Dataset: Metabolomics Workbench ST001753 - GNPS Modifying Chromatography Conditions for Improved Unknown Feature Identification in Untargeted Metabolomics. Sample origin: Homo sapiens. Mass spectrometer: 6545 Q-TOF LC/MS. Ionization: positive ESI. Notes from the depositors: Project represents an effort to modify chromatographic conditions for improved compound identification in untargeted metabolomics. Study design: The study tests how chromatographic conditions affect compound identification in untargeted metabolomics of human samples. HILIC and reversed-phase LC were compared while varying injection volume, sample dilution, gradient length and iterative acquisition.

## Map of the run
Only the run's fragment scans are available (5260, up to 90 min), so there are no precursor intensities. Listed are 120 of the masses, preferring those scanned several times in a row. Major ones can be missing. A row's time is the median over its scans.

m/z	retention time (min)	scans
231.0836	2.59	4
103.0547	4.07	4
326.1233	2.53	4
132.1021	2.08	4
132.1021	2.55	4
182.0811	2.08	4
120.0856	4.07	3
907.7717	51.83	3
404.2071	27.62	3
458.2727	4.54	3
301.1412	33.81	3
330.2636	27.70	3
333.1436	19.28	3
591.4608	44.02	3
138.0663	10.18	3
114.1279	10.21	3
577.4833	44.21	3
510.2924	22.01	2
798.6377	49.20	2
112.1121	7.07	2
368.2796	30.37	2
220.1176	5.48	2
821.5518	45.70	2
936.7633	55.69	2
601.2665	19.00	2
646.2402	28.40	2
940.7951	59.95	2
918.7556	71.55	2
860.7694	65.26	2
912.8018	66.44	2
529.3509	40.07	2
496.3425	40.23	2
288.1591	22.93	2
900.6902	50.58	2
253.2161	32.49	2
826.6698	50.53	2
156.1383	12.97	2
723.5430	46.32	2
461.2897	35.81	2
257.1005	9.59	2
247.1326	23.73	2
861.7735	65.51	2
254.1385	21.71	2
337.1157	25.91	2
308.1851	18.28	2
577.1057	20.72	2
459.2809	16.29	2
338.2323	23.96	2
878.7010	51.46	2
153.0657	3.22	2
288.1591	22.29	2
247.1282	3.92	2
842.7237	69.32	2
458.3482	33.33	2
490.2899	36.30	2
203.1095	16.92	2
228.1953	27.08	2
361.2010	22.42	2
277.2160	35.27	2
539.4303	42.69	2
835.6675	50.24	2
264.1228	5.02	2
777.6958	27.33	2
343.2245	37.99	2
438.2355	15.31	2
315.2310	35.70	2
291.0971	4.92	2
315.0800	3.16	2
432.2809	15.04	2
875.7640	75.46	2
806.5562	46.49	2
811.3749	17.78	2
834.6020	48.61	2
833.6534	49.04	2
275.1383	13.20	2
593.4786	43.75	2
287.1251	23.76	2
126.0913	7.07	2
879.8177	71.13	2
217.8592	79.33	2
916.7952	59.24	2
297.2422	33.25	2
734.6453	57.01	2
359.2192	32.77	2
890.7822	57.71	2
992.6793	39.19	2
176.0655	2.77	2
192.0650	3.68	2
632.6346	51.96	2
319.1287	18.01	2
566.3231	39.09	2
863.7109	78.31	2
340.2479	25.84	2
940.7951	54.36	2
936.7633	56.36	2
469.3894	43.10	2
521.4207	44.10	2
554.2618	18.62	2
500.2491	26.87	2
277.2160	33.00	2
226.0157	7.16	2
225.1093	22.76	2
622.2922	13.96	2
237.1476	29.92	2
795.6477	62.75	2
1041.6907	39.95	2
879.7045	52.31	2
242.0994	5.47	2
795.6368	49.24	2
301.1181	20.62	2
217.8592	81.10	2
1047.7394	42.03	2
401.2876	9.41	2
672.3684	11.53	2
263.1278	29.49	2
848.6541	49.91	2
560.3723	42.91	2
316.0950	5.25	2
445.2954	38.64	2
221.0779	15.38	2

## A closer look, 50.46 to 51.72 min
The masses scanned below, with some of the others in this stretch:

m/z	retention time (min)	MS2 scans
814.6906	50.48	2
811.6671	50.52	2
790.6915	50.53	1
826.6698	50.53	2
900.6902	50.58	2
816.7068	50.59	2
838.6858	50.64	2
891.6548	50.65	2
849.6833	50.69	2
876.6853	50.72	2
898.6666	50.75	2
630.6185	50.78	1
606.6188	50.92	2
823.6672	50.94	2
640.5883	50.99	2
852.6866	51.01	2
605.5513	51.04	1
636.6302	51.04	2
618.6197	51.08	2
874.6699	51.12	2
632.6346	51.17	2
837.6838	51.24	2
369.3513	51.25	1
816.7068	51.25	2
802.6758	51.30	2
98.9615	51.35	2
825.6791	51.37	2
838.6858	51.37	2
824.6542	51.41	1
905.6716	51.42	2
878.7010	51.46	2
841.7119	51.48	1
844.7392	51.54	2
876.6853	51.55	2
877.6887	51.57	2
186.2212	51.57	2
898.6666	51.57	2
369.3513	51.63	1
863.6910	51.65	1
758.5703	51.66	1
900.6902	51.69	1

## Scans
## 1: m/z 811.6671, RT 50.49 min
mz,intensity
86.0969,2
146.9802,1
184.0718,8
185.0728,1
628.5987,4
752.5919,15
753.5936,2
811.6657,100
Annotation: Neutral losses: C3H9N to 752.5919. Low-mass fragments fit 86.0969 C5H12N+.

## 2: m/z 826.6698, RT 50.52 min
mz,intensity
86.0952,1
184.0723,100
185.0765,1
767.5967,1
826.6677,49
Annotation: Ion C48H93NO7P+, likely [M+H]+ of C48H92NO7P; structure open. Confidence 0.89.

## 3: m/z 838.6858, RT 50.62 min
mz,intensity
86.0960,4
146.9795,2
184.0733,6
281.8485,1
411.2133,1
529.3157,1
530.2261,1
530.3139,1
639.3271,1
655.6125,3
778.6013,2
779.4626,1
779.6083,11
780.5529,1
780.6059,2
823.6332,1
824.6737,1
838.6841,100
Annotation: Neutral losses: C3H9N to 779.6083. Low-mass fragments fit 86.0960 C5H12N+.

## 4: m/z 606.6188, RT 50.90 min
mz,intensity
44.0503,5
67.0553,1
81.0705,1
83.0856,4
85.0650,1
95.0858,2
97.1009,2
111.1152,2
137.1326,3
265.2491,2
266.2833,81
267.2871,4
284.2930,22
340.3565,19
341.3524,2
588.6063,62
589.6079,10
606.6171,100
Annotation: Fragment formulas: 588.6063 C40H78NO+, 284.2930 C18H38NO+, 266.2833 C18H36N+. Ion formula C40H80NO2+; adduct and structure open. Confidence 1.00.

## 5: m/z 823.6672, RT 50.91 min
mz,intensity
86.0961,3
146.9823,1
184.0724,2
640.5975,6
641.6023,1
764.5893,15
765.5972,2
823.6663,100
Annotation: Neutral losses: C3H9N to 764.5893. Assigned ions: 764.5893 C43H84NNaO6P+, 640.5975 C41H79NNaO2+, 86.0961 C5H12N+. Ion C46H93N2NaO6P+, likely [M+Na]+ of C46H93N2O6P; structure open. Confidence 0.87.

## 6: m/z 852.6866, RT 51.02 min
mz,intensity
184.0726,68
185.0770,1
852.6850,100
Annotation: Ion C50H95NO7P+, likely [M+H]+ of C50H94NO7P; structure open. Confidence 0.82.

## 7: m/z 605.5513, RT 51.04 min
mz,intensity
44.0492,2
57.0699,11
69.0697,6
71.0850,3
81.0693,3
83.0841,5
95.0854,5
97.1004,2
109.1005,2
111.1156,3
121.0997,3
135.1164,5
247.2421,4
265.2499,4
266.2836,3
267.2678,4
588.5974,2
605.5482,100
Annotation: Assigned product ions: 135.1164 C10H15+, 95.0854 C7H11+, 69.0697 C5H9+, 57.0699 C4H9+. Ion formula C39H73O4+; adduct and structure open. Confidence 0.97.

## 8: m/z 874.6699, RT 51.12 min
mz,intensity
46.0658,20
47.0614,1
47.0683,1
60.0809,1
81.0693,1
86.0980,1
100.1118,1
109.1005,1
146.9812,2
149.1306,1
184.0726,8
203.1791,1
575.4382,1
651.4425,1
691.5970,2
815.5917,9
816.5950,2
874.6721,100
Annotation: Neutral losses: C3H9N to 815.5917. Low-mass fragments fit 100.1118 C6H14N+, 46.0658 C2H8N+.

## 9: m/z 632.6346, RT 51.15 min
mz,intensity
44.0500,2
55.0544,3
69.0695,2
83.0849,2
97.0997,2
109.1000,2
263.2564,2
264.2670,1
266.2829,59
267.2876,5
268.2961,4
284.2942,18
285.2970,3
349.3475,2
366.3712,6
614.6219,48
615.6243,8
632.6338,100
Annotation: Peaks explained: 614.6219 C42H80NO+, 266.2829 C18H36N+. Level 3: related to Cer 42:1;O2, with -H2O (-18.0106 Da). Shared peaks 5, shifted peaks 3. That gives C42H82NO2+. The scaffold is a hypothesis.

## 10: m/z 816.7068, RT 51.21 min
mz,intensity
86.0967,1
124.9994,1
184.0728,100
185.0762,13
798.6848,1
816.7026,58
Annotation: Probably SM 42:1;O2, C47H95N2O6P, as [M+H]+. What was isolated is the M+1 isotope of that ion. Confidence 0.83.

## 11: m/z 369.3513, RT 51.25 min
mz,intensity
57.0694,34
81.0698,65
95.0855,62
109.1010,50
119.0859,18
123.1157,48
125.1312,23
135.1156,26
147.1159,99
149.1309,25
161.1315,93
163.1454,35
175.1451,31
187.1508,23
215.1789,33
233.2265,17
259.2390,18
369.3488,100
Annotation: Peaks explained: 161.1315 C12H17+, 147.1159 C11H15+, 123.1157 C9H15+, 109.1010 C8H13+, 95.0855 C7H11+, 81.0698 C6H9+. Ion formula C27H45+; adduct and structure open. Confidence 1.00. Likely class: Steroids and steroid derivatives.

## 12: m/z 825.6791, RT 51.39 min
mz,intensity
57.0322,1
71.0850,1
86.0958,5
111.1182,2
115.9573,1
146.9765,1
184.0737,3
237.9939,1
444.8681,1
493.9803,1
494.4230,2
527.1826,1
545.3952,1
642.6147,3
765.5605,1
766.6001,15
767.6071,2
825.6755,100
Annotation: Ion formula C46H95N2NaO6P+; adduct and structure open. A better scan would help confirm this.

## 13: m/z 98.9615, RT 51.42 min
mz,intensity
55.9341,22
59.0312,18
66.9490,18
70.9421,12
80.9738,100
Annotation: Likely inorganic or metal-containing ion. Confidence 0.65.

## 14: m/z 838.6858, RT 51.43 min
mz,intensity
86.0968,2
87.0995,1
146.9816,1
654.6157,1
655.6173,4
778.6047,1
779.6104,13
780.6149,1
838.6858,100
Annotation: Neutral losses: C3H9N to 779.6104. Low-mass fragments fit 86.0968 C5H12N+.

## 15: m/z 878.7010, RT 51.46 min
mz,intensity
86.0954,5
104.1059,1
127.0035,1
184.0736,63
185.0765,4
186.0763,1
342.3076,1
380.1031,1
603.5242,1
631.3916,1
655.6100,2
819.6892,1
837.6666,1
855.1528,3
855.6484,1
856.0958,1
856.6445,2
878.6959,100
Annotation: Assigned product ions: 184.0736 C5H15NO4P+, 86.0954 C5H12N+. Lipid: PC O-44:5 (C52H96NO7P, [M+H]+).

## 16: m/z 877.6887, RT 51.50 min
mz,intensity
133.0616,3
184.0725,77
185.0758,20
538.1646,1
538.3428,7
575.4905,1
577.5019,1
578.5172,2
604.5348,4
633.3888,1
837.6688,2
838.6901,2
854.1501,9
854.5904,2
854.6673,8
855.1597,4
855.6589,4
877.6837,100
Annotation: Probably PC O-44:6, C52H94NO7P, as [M+H]+. What was isolated is the M+1 isotope of that ion. Confidence 0.85.

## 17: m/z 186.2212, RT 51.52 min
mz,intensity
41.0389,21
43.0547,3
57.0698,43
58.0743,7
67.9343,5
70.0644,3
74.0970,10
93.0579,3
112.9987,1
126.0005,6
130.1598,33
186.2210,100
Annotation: Peaks explained: 74.0970 C4H12N+, 57.0698 C4H9+, 43.0547 C3H7+, 41.0389 C3H5+. Ion formula C12H28N+; adduct and structure open. Confidence 1.00. Likely class: Organonitrogen compounds.

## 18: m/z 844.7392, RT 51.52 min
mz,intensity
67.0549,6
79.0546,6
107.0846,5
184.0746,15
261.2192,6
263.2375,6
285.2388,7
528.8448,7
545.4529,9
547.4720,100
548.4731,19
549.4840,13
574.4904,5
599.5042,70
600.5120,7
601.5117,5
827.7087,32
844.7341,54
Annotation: Fragments: 827.7087 C53H95O6+, 599.5042 C39H67O4+, 549.4840 C35H65O4+, 547.4720 C35H63O4+, 545.4529 C35H61O4+, 67.0549 C5H7+. [M+NH4]+ of TG 50:4, C53H94O6 (rule-based lipid annotation). Only the total of carbons and double bonds is known.

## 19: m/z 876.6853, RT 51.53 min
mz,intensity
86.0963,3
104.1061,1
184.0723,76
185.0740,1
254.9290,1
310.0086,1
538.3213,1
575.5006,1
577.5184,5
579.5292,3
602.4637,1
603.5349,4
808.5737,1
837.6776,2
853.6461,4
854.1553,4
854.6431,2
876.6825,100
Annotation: ether phosphatidylcholine; PC O-44:6; C52H94NO7P; [M+H]+.

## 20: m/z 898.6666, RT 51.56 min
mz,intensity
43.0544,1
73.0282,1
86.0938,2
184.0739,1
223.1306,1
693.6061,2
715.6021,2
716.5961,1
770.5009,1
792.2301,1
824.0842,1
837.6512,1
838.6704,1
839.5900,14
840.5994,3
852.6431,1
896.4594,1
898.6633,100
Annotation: Appears at about the same time as scan 19, and the two masses fit one molecule, C52H94NO7P, as [M+H]+ there and [M+Na]+ here. That would make the ion C52H94NNaO7P+.

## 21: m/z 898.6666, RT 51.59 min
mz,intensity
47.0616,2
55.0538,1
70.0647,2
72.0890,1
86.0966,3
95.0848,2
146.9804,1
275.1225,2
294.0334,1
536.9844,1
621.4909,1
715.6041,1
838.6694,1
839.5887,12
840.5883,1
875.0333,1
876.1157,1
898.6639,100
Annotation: Comes out with scan 19, and the two masses fit one molecule, C52H94NO7P, as [M+H]+ there and [M+Na]+ here. So this ion is probably C52H94NNaO7P+.

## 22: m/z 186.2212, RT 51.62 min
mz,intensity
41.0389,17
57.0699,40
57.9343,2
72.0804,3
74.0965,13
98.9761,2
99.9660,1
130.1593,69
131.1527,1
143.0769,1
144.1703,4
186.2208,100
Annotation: Fragments: 130.1593 C8H20N+, 74.0965 C4H12N+, 57.0699 C4H9+, 41.0389 C3H5+. Ion formula C12H28N+; adduct and structure open. Confidence 1.00.

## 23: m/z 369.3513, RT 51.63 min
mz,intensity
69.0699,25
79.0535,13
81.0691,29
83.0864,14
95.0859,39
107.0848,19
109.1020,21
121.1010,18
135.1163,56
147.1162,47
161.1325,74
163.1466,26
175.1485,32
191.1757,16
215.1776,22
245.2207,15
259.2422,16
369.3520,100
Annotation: Assigned ions: 161.1325 C12H17+, 147.1162 C11H15+, 135.1163 C10H15+. Ion formula C27H45+; adduct and structure open. Confidence 1.00. Likely class: Steroids and steroid derivatives.

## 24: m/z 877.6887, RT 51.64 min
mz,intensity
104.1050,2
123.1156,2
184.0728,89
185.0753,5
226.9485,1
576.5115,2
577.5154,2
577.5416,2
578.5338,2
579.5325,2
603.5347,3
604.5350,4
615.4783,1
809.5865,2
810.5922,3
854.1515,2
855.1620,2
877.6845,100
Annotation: Probably PC O-44:6, C52H94NO7P, as [M+H]+. What was isolated is the M+1 isotope of that ion. Confidence 0.75.

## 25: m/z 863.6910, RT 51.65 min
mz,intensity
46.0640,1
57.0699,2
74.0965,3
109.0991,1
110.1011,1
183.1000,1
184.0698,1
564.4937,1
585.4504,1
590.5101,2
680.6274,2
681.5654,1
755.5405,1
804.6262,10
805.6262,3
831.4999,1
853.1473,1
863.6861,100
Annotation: Low-mass fragments fit 74.0965 C4H12N+, 57.0699 C4H9+.

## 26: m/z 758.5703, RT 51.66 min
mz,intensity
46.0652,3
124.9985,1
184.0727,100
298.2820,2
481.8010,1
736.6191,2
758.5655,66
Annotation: [M+H]+ of PC 34:2, C42H80NO8P (rule-based lipid annotation).

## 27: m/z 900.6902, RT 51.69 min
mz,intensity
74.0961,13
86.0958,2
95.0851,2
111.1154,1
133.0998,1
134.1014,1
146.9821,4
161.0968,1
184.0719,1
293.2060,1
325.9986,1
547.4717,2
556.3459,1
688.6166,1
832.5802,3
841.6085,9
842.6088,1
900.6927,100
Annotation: Low-mass fragments fit 95.0851 C7H11+, 86.0958 C5H12N+, 74.0961 C4H12N+.

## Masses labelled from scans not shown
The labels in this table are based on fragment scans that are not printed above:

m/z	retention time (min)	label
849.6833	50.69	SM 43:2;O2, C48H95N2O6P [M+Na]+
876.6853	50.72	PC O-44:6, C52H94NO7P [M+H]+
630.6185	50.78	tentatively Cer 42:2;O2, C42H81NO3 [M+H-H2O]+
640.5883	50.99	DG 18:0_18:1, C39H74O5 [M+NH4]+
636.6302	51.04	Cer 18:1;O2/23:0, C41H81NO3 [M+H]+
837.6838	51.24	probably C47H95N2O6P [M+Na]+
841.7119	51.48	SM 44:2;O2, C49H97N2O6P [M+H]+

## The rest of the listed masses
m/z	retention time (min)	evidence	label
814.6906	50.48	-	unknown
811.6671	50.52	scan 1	unknown
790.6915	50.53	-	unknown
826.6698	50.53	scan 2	probably C48H92NO7P [M+H]+
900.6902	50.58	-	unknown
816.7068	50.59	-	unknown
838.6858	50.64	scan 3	unknown
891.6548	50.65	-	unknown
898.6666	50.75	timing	probably [M+Na]+ of the molecule that gives 876.6853 (PC O-44:6)
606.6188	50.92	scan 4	C40H80NO2+
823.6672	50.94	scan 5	probably C46H93N2O6P [M+Na]+
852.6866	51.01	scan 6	probably C50H94NO7P [M+H]+
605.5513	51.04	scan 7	C39H73O4+
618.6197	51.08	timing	probably [M+H-H2O]+ of the molecule that gives 636.6302 (Cer 18:1;O2/23:0)
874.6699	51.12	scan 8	unknown
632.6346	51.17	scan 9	C42H82NO2+
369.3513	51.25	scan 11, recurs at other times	C27H45+ (perhaps background, or a peak's tail)
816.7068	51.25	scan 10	perhaps an isotope peak of C47H96N2O6P+
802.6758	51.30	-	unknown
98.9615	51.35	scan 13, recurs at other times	probably an inorganic or metal-containing ion (perhaps background, or a peak's tail)
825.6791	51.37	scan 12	probably C46H95N2NaO6P+
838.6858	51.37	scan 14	unknown
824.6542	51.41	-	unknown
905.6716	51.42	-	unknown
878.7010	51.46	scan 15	PC O-44:5, C52H96NO7P [M+H]+
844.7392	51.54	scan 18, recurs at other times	TG 50:4, C53H94O6 [M+NH4]+ (perhaps background, or a peak's tail)
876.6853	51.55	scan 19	PC O-44:6, C52H94NO7P [M+H]+
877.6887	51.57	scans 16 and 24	perhaps an isotope peak of C52H95NO7P+
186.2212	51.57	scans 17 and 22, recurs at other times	C12H28N+ (perhaps background, or a peak's tail)
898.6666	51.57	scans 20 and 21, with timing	probably [M+Na]+ of the molecule that gives 876.6853 (PC O-44:6)
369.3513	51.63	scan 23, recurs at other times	C27H45+ (perhaps background, or a peak's tail)
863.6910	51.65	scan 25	unknown
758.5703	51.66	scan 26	PC 34:2, C42H80NO8P [M+H]+
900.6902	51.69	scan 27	unknown

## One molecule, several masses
- At 50.72 min, 2 masses probably come from one molecule, PC O-44:6 (C52H94NO7P): 876.6853 [M+H]+ and 898.6666 [M+Na]+.
- At 51.04 min, 2 masses probably come from one molecule, Cer 18:1;O2/23:0 (C41H81NO3): 636.6302 [M+H]+ and 618.6197 [M+H-H2O]+.
- At 51.55 min, 2 masses probably come from one molecule, PC O-44:6 (C52H94NO7P): 876.6853 [M+H]+ and 898.6666 [M+Na]+.